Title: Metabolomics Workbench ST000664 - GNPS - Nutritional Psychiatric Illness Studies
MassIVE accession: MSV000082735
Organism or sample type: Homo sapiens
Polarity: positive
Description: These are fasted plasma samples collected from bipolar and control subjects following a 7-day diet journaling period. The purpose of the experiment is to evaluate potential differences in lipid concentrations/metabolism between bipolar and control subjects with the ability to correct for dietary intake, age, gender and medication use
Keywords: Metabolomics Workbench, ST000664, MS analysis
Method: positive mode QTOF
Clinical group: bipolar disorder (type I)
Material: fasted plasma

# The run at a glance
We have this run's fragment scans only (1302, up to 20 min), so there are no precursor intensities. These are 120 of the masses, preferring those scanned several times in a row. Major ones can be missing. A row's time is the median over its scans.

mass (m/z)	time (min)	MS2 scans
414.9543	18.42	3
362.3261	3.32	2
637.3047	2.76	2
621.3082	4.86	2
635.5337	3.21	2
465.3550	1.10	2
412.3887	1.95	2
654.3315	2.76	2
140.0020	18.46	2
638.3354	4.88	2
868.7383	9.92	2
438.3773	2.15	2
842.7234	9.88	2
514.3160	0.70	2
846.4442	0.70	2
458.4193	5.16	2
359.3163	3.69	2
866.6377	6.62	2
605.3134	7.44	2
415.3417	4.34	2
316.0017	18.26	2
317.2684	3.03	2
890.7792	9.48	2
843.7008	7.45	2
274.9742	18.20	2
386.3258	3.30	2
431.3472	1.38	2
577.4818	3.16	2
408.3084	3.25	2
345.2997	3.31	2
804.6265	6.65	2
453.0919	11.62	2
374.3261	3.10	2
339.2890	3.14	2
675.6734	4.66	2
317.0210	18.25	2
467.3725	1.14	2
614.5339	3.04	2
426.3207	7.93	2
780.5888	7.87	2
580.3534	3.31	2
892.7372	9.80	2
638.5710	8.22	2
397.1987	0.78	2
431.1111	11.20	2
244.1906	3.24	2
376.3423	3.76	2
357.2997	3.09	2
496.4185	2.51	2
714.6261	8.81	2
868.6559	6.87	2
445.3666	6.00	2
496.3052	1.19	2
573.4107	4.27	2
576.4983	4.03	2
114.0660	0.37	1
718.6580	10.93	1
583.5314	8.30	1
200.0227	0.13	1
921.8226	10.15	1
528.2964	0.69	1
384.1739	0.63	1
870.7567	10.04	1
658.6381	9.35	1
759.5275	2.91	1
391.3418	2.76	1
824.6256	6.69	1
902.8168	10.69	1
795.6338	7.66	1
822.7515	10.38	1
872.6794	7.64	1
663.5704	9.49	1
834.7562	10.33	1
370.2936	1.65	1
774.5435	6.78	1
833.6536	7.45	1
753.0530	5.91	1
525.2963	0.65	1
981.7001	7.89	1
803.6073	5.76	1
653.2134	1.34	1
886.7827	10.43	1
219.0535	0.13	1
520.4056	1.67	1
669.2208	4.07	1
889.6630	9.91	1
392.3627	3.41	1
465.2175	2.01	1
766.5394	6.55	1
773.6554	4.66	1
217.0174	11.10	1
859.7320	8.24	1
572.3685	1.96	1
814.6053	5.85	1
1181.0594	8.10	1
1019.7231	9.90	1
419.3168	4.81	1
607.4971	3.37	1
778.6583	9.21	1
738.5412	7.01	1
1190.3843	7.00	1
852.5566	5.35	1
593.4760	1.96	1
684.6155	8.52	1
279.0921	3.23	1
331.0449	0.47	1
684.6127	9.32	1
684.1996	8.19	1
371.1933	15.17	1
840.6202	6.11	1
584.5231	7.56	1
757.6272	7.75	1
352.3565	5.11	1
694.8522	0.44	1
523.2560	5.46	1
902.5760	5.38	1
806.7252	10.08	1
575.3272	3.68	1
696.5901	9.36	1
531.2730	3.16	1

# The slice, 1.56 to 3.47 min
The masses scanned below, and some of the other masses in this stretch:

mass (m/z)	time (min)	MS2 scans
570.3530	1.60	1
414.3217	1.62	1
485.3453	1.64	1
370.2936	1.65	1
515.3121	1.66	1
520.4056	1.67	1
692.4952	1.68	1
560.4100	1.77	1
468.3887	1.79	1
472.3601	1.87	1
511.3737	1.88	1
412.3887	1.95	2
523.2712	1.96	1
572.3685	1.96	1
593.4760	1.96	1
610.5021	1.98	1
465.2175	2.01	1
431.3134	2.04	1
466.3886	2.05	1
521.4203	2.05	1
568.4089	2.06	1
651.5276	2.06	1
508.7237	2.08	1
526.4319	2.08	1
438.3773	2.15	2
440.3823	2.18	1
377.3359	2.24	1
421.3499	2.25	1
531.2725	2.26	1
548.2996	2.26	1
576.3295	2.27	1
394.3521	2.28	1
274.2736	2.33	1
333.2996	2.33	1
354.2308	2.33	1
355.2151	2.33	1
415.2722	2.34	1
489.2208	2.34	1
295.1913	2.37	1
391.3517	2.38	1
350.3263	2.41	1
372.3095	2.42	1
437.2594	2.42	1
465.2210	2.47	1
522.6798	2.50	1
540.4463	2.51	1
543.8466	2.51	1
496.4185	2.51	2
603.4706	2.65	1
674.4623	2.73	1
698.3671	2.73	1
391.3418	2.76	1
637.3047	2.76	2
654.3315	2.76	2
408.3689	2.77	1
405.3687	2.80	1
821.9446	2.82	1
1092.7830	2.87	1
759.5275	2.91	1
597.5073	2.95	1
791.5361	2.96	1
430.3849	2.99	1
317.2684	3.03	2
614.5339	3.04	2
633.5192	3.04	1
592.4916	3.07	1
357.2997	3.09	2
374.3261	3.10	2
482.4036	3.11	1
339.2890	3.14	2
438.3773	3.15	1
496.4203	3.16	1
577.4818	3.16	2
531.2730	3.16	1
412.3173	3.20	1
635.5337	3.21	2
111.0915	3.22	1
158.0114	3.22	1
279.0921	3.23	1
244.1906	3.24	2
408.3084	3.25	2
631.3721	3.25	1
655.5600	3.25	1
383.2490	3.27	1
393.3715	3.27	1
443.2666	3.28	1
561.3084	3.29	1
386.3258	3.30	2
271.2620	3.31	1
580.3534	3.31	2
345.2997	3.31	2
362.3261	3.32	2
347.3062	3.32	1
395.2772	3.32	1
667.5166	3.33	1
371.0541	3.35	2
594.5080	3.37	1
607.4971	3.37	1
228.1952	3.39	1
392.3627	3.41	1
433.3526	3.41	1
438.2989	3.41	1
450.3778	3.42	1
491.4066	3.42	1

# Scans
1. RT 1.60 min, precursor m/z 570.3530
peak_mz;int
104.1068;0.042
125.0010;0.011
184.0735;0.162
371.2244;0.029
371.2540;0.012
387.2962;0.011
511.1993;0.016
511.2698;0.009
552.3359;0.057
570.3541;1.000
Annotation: Fragments are those of a lysophosphatidylcholine. Mass fits LPC 22:5, C30H52NO7P, as [M+H]+.
Peaks:
- 104.1068: C5H14NO+
- 125.0010: C2H6O4P+
- 184.0735: C5H15NO4P+
- 371.2540: C17H40O6P+
- 570.3541: C30H53NO7P+ (precursor)

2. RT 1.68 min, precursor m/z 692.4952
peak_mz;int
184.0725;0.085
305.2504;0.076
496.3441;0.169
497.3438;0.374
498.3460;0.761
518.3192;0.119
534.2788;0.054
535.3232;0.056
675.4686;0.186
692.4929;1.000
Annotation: Neutral losses: NH3 to 675.4686.

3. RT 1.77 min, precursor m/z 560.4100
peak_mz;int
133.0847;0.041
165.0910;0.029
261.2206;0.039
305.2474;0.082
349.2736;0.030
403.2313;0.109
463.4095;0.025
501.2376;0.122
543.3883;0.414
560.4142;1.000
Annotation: C30H58NO8+; most likely C30H54O8 as [M+NH4]+. No structure assigned. Estimated probability 0.95.
Peaks:
- 165.0910: C10H13O2+
- 261.2206: C18H29O+
- 305.2474: C20H33O2+
- 403.2313: C20H35O8+
- 543.3883: C30H55O8+
- 560.4142: C30H58NO8+ (precursor)
Chance of each structure for C30H54O8 [M+NH4]+:
- CCCCCCCCCCc1ccc(OCCOCCOCCOCCOCCOCCOCCO)cc1 (in silico), p=0.11
- CCCCCCCC(C)(C)c1ccc(OCCOCCOCCOCCOCCOCCOCCO)cc1 (in silico), p=0.04
- none of these, p=0.85

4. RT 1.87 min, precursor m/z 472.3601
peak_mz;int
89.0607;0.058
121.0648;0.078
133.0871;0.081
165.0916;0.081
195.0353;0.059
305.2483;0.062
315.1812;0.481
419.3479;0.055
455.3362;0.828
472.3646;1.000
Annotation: C26H50NO6+; most likely C26H46O6 as [M+NH4]+. No structure assigned. Estimated probability 0.96.
Peaks:
- 121.0648: C8H9O+
- 165.0916: C10H13O2+
- 315.1812: C16H27O6+
- 455.3362: C26H47O6+
- 472.3646: C26H50NO6+ (precursor)

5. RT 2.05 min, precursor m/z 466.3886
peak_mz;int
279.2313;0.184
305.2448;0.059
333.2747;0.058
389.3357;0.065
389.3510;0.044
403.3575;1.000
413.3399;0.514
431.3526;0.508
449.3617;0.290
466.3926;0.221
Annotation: Ion formula C28H52NO4+; adduct and structure open. Estimated probability 1.00.
Peaks:
- 279.2313: C18H31O2+
- 403.3575: C27H47O2+
- 413.3399: C28H45O2+
- 431.3526: C28H47O3+
- 449.3617: C28H49O4+
- 466.3926: C28H52NO4+ (precursor)

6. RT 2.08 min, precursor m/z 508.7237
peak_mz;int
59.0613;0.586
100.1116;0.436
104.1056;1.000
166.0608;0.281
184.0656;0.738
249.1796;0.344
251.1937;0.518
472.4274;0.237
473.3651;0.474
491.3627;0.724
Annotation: Small ions: 100.1116 C6H14N+, 59.0613 C2H7N2+.

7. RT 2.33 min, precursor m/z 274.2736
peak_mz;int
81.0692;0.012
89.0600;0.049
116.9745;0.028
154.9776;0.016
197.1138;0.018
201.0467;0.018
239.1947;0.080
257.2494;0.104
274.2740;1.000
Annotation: Ion formula C16H36NO2+; adduct and structure open. Estimated probability 0.99.
Peaks:
- 81.0692: C6H9+
- 257.2494: C16H33O2+
- 274.2740: C16H36NO2+ (precursor)

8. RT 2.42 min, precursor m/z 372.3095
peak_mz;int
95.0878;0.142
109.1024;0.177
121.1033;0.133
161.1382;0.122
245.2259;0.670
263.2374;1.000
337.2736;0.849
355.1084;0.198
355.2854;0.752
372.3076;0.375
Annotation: Ion formula C21H42NO4+; adduct and structure open. Estimated probability 1.00. Class: Fatty Acyls.
Peaks:
- 109.1024: C8H13+
- 245.2259: C18H29+
- 263.2374: C18H31O+
- 337.2736: C21H37O3+
- 355.2854: C21H39O4+
- 372.3076: C21H42NO4+ (precursor)

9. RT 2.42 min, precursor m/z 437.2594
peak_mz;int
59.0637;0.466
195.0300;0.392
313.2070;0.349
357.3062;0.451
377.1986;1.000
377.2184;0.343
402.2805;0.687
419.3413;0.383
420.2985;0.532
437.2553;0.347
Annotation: Neutral losses: SO3 to 357.3062.

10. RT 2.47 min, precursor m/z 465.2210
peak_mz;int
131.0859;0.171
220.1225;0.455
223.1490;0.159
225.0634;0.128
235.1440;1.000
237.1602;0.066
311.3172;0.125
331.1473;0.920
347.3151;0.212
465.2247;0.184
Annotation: Small ions: 131.0859 C10H11+.

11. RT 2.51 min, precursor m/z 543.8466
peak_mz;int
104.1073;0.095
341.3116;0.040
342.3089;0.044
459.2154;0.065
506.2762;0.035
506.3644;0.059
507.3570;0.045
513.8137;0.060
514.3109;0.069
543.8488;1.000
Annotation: Small ions: 104.1073 C5H14NO+.

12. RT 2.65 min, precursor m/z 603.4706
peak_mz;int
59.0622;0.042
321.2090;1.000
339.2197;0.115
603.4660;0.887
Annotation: Tentative formulas, best first: C36H63N2O5+, score 0.41.

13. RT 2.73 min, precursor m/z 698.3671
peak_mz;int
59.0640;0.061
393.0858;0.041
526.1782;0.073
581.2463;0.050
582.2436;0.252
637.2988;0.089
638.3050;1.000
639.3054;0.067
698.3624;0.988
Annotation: Ion C39H46F2N7O3+; neutral C39H45F2N7O3, RDBE 20; structure open.
Peaks:
- 393.0858: C25H11F2N2O+
- 526.1782: C28H22F2N7O2+
- 581.2463: C33H31F2N6O2+
- 582.2436: C32H30F2N7O2+
- 637.2988: C38H39F2N4O3+
- 638.3050: C36H38F2N7O2+
- 698.3624: C39H46F2N7O3+ (precursor)

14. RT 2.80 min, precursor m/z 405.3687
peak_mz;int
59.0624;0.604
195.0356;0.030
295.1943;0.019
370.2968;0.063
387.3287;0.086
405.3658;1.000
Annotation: Ion formula C22H49N2O4+; adduct and structure open. Another ion of the same compound would help confirm this.

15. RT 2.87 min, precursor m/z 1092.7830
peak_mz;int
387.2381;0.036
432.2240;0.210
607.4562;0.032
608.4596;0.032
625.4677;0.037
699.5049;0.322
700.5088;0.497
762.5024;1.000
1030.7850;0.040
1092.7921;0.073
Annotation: Tentatively the lipid LPC 19:0 (C27H56NO7P, [2M+NH4]+). Another ion of the same compound would help confirm this. Estimated probability 0.52.
Peaks:
- 762.5024: C36H78NO11P2+
- 1092.7921: C54H116N3O14P2+ (precursor)

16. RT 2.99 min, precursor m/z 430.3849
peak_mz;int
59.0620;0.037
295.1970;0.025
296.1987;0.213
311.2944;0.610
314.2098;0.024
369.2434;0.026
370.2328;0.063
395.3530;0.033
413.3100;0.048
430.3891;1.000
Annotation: Tentative composition C25H52NO4+. This scan alone may not settle the call. Estimated probability 0.54.
Peaks:
- 311.2944: C20H39O2+
- 395.3530: C25H47O3+
- 430.3891: C25H52NO4+ (precursor)

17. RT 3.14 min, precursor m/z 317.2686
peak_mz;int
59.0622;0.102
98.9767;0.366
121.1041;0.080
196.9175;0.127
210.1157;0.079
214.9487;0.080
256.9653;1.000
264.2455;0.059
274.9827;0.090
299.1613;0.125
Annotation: Tentative composition C18H37O4+. This scan alone may not settle the call. Much of the strong signal is not assigned to this ion.

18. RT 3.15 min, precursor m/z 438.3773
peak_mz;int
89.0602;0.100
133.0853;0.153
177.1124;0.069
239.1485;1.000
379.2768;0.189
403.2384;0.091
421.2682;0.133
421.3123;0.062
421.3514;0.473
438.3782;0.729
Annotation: C23H52NO6+; most likely C23H48O6 as [M+NH4]+. No structure assigned. This scan alone may not settle the call. Estimated probability 0.91.
Peaks:
- 239.1485: C10H23O6+
- 421.3514: C23H49O6+
- 438.3782: C23H52NO6+ (precursor)
Chance of each structure for C23H48O6 [M+NH4]+:
- 2-[2-[2-[2-(2-tridecoxyethoxy)ethoxy]ethoxy]ethoxy]ethanol, CCCCCCCCCCCCCOCCOCCOCCOCCOCCO, p=0.34
- none of these, p=0.66

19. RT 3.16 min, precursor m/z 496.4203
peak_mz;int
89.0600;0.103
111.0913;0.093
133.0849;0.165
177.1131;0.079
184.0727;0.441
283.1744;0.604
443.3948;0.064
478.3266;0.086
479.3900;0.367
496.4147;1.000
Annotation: Small ions: 89.0600 C4H9O2+.

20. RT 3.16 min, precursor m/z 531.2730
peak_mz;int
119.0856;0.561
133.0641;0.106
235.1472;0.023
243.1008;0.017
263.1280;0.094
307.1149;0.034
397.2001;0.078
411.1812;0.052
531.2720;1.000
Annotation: Small ions: 119.0856 C9H11+. Tentative formulas, best first: C25H43N2O8S+, score 0.08.

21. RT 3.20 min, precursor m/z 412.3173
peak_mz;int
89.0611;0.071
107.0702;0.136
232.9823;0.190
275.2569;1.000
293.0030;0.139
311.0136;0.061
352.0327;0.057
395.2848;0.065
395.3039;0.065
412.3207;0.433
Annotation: Small ions: 107.0702 C4H11O3+, 89.0611 C4H9O2+.

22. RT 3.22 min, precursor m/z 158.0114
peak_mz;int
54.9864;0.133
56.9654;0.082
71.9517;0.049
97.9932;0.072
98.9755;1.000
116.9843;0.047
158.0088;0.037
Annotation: Reads as inorganic or metal-containing ion. Estimated probability 0.80.

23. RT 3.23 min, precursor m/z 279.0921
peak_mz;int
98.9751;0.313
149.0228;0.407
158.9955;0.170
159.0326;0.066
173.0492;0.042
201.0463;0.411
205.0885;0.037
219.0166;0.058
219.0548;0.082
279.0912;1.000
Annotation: Triphenylphosphine oxide, O=P(c1ccccc1)(c1ccccc1)c1ccccc1 or a close isomer (C18H15OP, [M+H]+).

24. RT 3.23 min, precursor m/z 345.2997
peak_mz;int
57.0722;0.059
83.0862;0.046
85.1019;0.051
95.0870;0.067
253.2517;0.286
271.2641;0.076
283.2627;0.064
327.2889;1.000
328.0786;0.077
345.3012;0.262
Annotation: Ion formula C20H41O4+; adduct and structure open. Estimated probability 1.00.
Peaks:
- 83.0862: C6H11+
- 85.1019: C6H13+
- 253.2517: C17H33O+
- 271.2641: C17H35O2+
- 283.2627: C18H35O2+
- 327.2889: C20H39O3+
- 345.3012: C20H41O4+ (precursor)

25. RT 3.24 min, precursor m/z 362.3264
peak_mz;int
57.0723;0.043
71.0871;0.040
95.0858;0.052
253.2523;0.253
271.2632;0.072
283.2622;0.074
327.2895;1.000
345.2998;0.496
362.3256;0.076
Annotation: Likely the lipid MG 17:0 (C20H40O4, [M+NH4]+). Estimated probability 0.83.
Peaks:
- 95.0858: C7H11+
- 253.2523: C17H33O+
- 271.2632: C17H35O2+
- 283.2622: C18H35O2+
- 327.2895: C20H39O3+
- 345.2998: C20H41O4+
- 362.3256: C20H44NO4+ (precursor)

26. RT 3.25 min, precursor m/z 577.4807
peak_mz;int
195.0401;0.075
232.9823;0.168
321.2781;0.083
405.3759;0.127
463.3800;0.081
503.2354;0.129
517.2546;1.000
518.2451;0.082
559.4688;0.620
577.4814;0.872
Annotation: Tentative composition C36H65O5+. This scan alone may not settle the call.

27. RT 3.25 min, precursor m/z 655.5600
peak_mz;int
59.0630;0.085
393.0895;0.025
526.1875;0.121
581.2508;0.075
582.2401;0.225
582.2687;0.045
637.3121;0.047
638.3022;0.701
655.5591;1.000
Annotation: Tentative composition C38H75N2O6+. Another ion of the same compound would help confirm this. Much of the strong signal is not assigned to this ion.

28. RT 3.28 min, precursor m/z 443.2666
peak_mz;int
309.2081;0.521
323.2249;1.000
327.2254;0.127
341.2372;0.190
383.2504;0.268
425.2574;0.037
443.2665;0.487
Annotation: Tentative formulas, best first: C21H39N4O4S+, score 0.13.

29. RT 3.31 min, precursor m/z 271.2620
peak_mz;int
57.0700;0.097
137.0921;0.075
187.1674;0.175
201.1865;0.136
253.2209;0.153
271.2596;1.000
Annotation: Tentative composition C17H35O2+.

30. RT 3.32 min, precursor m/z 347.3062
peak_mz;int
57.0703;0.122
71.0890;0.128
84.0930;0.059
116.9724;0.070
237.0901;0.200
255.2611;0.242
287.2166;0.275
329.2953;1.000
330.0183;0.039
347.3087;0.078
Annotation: Neutral losses: H2O to 329.2953. Tentative formulas, best first: C22H39N2O+, score 0.74. The first would be C22H38N2O as [M+H]+. Under C22H39N2O+: fragments: 329.2953 C22H37N2+, 57.0703 C4H9+.

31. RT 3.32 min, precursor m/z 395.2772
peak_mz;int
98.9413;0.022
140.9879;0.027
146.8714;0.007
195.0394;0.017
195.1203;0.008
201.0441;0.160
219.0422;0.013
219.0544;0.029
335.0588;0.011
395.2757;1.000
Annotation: Ion formula C21H40NaO5+; adduct and structure open. Another ion of the same compound would help confirm this.

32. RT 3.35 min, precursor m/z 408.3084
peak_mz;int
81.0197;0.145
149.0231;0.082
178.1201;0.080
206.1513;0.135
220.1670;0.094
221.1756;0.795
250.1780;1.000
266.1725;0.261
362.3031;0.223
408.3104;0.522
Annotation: Tentative composition C22H43NNaO4+. Another ion of the same compound would help confirm this. Estimated probability 0.69.
Peaks:
- 178.1201: C9H17NNaO+
- 206.1513: C11H21NNaO+
- 220.1670: C12H23NNaO+
- 221.1756: C11H25O4+
- 250.1780: C13H25NNaO2+
- 266.1725: C13H25NNaO3+
- 362.3031: C21H41NNaO2+
- 408.3104: C22H43NNaO4+ (precursor)

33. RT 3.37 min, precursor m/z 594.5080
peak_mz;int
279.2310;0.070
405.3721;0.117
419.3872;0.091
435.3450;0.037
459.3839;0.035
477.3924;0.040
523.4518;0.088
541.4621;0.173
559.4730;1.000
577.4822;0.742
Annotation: C36H68NO5+; most likely C36H64O5 as [M+NH4]+. No structure assigned. Estimated probability 0.87.
Peaks:
- 279.2310: C18H31O2+
- 405.3721: C27H49O2+
- 419.3872: C28H51O2+
- 477.3924: C30H53O4+
- 523.4518: C36H59O2+
- 541.4621: C36H61O3+
- 559.4730: C36H63O4+
- 577.4822: C36H65O5+

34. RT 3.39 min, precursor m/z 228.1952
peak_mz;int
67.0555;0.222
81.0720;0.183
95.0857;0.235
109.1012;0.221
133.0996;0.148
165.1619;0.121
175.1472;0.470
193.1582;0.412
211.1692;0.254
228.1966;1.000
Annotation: Ion formula C13H26NO2+; adduct and structure open. Estimated probability 1.00.
Peaks:
- 67.0555: C5H7+
- 95.0857: C7H11+
- 109.1012: C8H13+
- 175.1472: C13H19+
- 193.1582: C13H21O+
- 211.1692: C13H23O2+
- 228.1966: C13H26NO2+ (precursor)

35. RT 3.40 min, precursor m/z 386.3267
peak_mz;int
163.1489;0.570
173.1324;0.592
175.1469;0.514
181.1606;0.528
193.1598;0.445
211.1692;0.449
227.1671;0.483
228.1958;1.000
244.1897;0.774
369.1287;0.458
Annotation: Tentative composition C22H44NO4+. This scan alone may not settle the call. Estimated probability 0.78.
Peaks:
- 163.1489: C12H19+
- 173.1324: C13H17+
- 175.1469: C13H19+
- 193.1598: C13H21O+
- 211.1692: C13H23O2+
- 228.1958: C13H26NO2+
- 244.1897: C13H26NO3+

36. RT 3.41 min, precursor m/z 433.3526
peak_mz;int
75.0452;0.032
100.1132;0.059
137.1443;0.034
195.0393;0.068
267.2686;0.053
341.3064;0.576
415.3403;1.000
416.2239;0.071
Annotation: Tentatively 3-(2,3-Dihydroxypropoxy)-2-hydroxypropyl stearate, CCCCCCCCCCCCCCCCCC(=O)OCC(O)COCC(O)CO or a related isomer (C24H48O6, [M+H]+). Estimated probability 0.63.
Peaks:
- 267.2686: C18H35O+
- 341.3064: C21H41O3+
- 415.3403: C24H47O5+

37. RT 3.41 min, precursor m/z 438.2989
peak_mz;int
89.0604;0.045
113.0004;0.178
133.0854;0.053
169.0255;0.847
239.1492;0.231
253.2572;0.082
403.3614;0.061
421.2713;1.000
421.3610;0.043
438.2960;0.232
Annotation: Neutral losses: NH3 to 421.2713. Tentative formulas, best first: C21H45NO6P+, score 0.58. Under C21H45NO6P+: fragments: 421.2713 C21H42O6P+, 169.0255 C4H10O5P+, 113.0004 CH6O4P+.

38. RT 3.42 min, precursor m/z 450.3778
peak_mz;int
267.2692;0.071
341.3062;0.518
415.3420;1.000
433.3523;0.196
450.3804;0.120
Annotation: Appears at about the same time as scan 36, and the two masses fit one molecule, C24H48O6, as [M+H]+ there and [M+NH4]+ here. Tentatively 3-(2,3-Dihydroxypropoxy)-2-hydroxypropyl stearate, CCCCCCCCCCCCCCCCCC(=O)OCC(O)COCC(O)CO or a related isomer (C24H48O6, [M+NH4]+). Estimated probability 0.65. Class: Glycerolipids.
Peaks:
- 341.3062: C21H41O3+
- 415.3420: C24H47O5+
- 433.3523: C24H49O6+
- 450.3804: C24H52NO6+ (precursor)

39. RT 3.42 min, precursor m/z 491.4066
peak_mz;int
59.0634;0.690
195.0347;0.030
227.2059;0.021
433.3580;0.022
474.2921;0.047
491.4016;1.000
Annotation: Tentative composition C26H55N2O6+. Another ion of the same compound would help confirm this.

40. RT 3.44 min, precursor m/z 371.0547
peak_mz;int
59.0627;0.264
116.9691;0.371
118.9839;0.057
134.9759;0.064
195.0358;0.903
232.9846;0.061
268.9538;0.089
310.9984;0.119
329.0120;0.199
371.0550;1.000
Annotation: Reads as metal adduct ion. This scan alone may not settle the call. Estimated probability 0.76.

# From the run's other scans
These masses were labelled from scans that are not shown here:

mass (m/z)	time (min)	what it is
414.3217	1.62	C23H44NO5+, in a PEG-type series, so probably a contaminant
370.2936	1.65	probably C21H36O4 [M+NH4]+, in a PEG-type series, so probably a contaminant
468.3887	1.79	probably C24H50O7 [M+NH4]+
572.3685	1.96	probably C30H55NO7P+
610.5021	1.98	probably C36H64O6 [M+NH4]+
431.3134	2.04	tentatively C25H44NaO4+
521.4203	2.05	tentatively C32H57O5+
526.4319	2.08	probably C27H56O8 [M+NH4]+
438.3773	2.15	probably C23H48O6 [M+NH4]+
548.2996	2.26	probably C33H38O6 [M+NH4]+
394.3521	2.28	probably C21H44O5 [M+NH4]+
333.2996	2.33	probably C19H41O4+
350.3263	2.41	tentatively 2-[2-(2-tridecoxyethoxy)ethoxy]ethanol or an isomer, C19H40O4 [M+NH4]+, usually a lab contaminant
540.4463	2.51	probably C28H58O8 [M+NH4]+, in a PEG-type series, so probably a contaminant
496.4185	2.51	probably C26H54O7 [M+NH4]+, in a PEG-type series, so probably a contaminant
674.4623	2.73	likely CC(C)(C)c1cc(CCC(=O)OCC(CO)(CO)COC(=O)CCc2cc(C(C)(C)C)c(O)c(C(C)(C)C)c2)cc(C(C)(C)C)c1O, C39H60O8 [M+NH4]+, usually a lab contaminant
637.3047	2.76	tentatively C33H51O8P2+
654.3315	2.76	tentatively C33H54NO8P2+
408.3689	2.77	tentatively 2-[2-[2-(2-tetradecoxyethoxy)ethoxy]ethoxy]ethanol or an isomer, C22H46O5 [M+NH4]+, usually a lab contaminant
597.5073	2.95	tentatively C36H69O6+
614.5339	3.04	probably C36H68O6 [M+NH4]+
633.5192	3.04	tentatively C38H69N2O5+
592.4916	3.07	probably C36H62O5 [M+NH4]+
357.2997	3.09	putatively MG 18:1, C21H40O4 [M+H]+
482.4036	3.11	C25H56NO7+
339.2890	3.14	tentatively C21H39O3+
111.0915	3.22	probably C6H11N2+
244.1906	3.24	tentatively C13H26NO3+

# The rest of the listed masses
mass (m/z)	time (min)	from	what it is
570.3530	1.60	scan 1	LPC 22:5, C30H52NO7P [M+H]+
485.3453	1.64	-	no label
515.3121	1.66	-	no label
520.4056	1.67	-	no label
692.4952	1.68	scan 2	no label
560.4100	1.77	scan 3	probably C30H54O8 [M+NH4]+
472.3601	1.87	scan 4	probably C26H46O6 [M+NH4]+
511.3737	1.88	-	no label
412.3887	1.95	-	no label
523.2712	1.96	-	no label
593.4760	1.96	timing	probably [M+H]+ of the molecule that gives 610.5021 (C36H64O6)
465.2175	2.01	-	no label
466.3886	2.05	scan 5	C28H52NO4+
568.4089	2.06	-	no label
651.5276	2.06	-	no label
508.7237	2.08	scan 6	no label
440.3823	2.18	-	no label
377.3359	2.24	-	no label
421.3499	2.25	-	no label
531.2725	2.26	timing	probably [M+H]+ of the molecule that gives 548.2996 (C33H38O6)
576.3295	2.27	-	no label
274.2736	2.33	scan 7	C16H36NO2+
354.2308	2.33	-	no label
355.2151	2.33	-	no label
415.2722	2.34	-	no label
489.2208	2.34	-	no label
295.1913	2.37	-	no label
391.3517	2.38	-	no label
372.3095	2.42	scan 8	C21H42NO4+
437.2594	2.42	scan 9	no label
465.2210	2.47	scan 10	no label
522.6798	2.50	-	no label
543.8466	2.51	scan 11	no label
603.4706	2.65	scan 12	no label
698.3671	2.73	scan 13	C39H46F2N7O3+
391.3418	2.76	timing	probably [M+H]+ of the molecule that gives 408.3689 (C22H46O5), usually a lab contaminant
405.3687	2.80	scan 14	probably C22H49N2O4+
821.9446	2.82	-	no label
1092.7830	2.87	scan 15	tentatively LPC 19:0, C27H56NO7P [2M+NH4]+
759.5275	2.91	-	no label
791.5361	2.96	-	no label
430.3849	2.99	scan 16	tentatively C25H52NO4+
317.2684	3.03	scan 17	tentatively C18H37O4+ (the spectrum may be mixed)
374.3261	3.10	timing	probably [M+NH4]+ of the molecule that gives 357.2997 (putatively MG 18:1)
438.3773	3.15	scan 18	probably C23H48O6 [M+NH4]+
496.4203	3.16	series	likely a PEG-type polymer or detergent, one of a series 44.026 Da apart in neutral mass
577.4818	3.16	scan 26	tentatively C36H65O5+
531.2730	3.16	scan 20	no label
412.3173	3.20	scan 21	no label
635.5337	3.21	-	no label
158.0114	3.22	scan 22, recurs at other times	probably an inorganic or metal-containing ion (perhaps background, or a peak's tail)
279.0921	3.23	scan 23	likely Triphenylphosphine oxide or an isomer, C18H15OP [M+H]+, usually a lab contaminant
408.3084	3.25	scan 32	tentatively C22H43NNaO4+
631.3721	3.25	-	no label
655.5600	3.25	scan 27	tentatively C38H75N2O6+ (the spectrum may be mixed)
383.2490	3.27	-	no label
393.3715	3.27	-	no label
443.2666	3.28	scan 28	no label
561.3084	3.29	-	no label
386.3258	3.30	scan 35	tentatively C22H44NO4+
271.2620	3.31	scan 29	tentatively C17H35O2+
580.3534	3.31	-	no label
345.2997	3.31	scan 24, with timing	probably [M+H]+ of the molecule that gives 362.3261 (likely MG 17:0)
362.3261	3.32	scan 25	likely MG 17:0, C20H40O4 [M+NH4]+
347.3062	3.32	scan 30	no label
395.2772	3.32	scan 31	probably C21H40NaO5+
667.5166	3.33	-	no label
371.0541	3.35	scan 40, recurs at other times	probably a metal adduct ion (perhaps background, or a peak's tail)
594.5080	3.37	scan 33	probably C36H64O5 [M+NH4]+
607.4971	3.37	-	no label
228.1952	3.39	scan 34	C13H26NO2+
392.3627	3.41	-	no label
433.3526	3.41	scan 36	tentatively 3-(2,3-Dihydroxypropoxy)-2-hydroxypropyl stearate or an isomer, C24H48O6 [M+H]+, usually a lab contaminant
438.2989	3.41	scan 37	no label
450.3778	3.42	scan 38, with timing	probably [M+NH4]+ of the molecule that gives 433.3526 (C24H48O6), usually a lab contaminant
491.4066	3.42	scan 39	tentatively C26H55N2O6+

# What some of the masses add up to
- At 1.98 min, 2 masses probably come from one molecule, C36H64O6: 610.5021 [M+NH4]+ and 593.4760 [M+H]+.
- At 2.26 min, 2 masses probably come from one molecule, C33H38O6: 548.2996 [M+NH4]+ and 531.2725 [M+H]+.
- At 2.77 min, 2 masses probably come from one molecule, tentatively 2-[2-[2-(2-tetradecoxyethoxy)ethoxy]ethoxy]ethanol or an isomer (C22H46O5), usually a lab contaminant: 408.3689 [M+NH4]+ and 391.3418 [M+H]+.
- At 3.09 min, 2 masses probably come from one molecule, putatively MG 18:1 (C21H40O4): 357.2997 [M+H]+ and 374.3261 [M+NH4]+.
- At 3.32 min, 2 masses probably come from one molecule, likely MG 17:0 (C20H40O4): 362.3261 [M+NH4]+ and 345.2997 [M+H]+.
- At 3.41 min, 2 masses probably come from one molecule, tentatively 3-(2,3-Dihydroxypropoxy)-2-hydroxypropyl stearate or an isomer (C24H48O6), usually a lab contaminant: 433.3526 [M+H]+ and 450.3778 [M+NH4]+.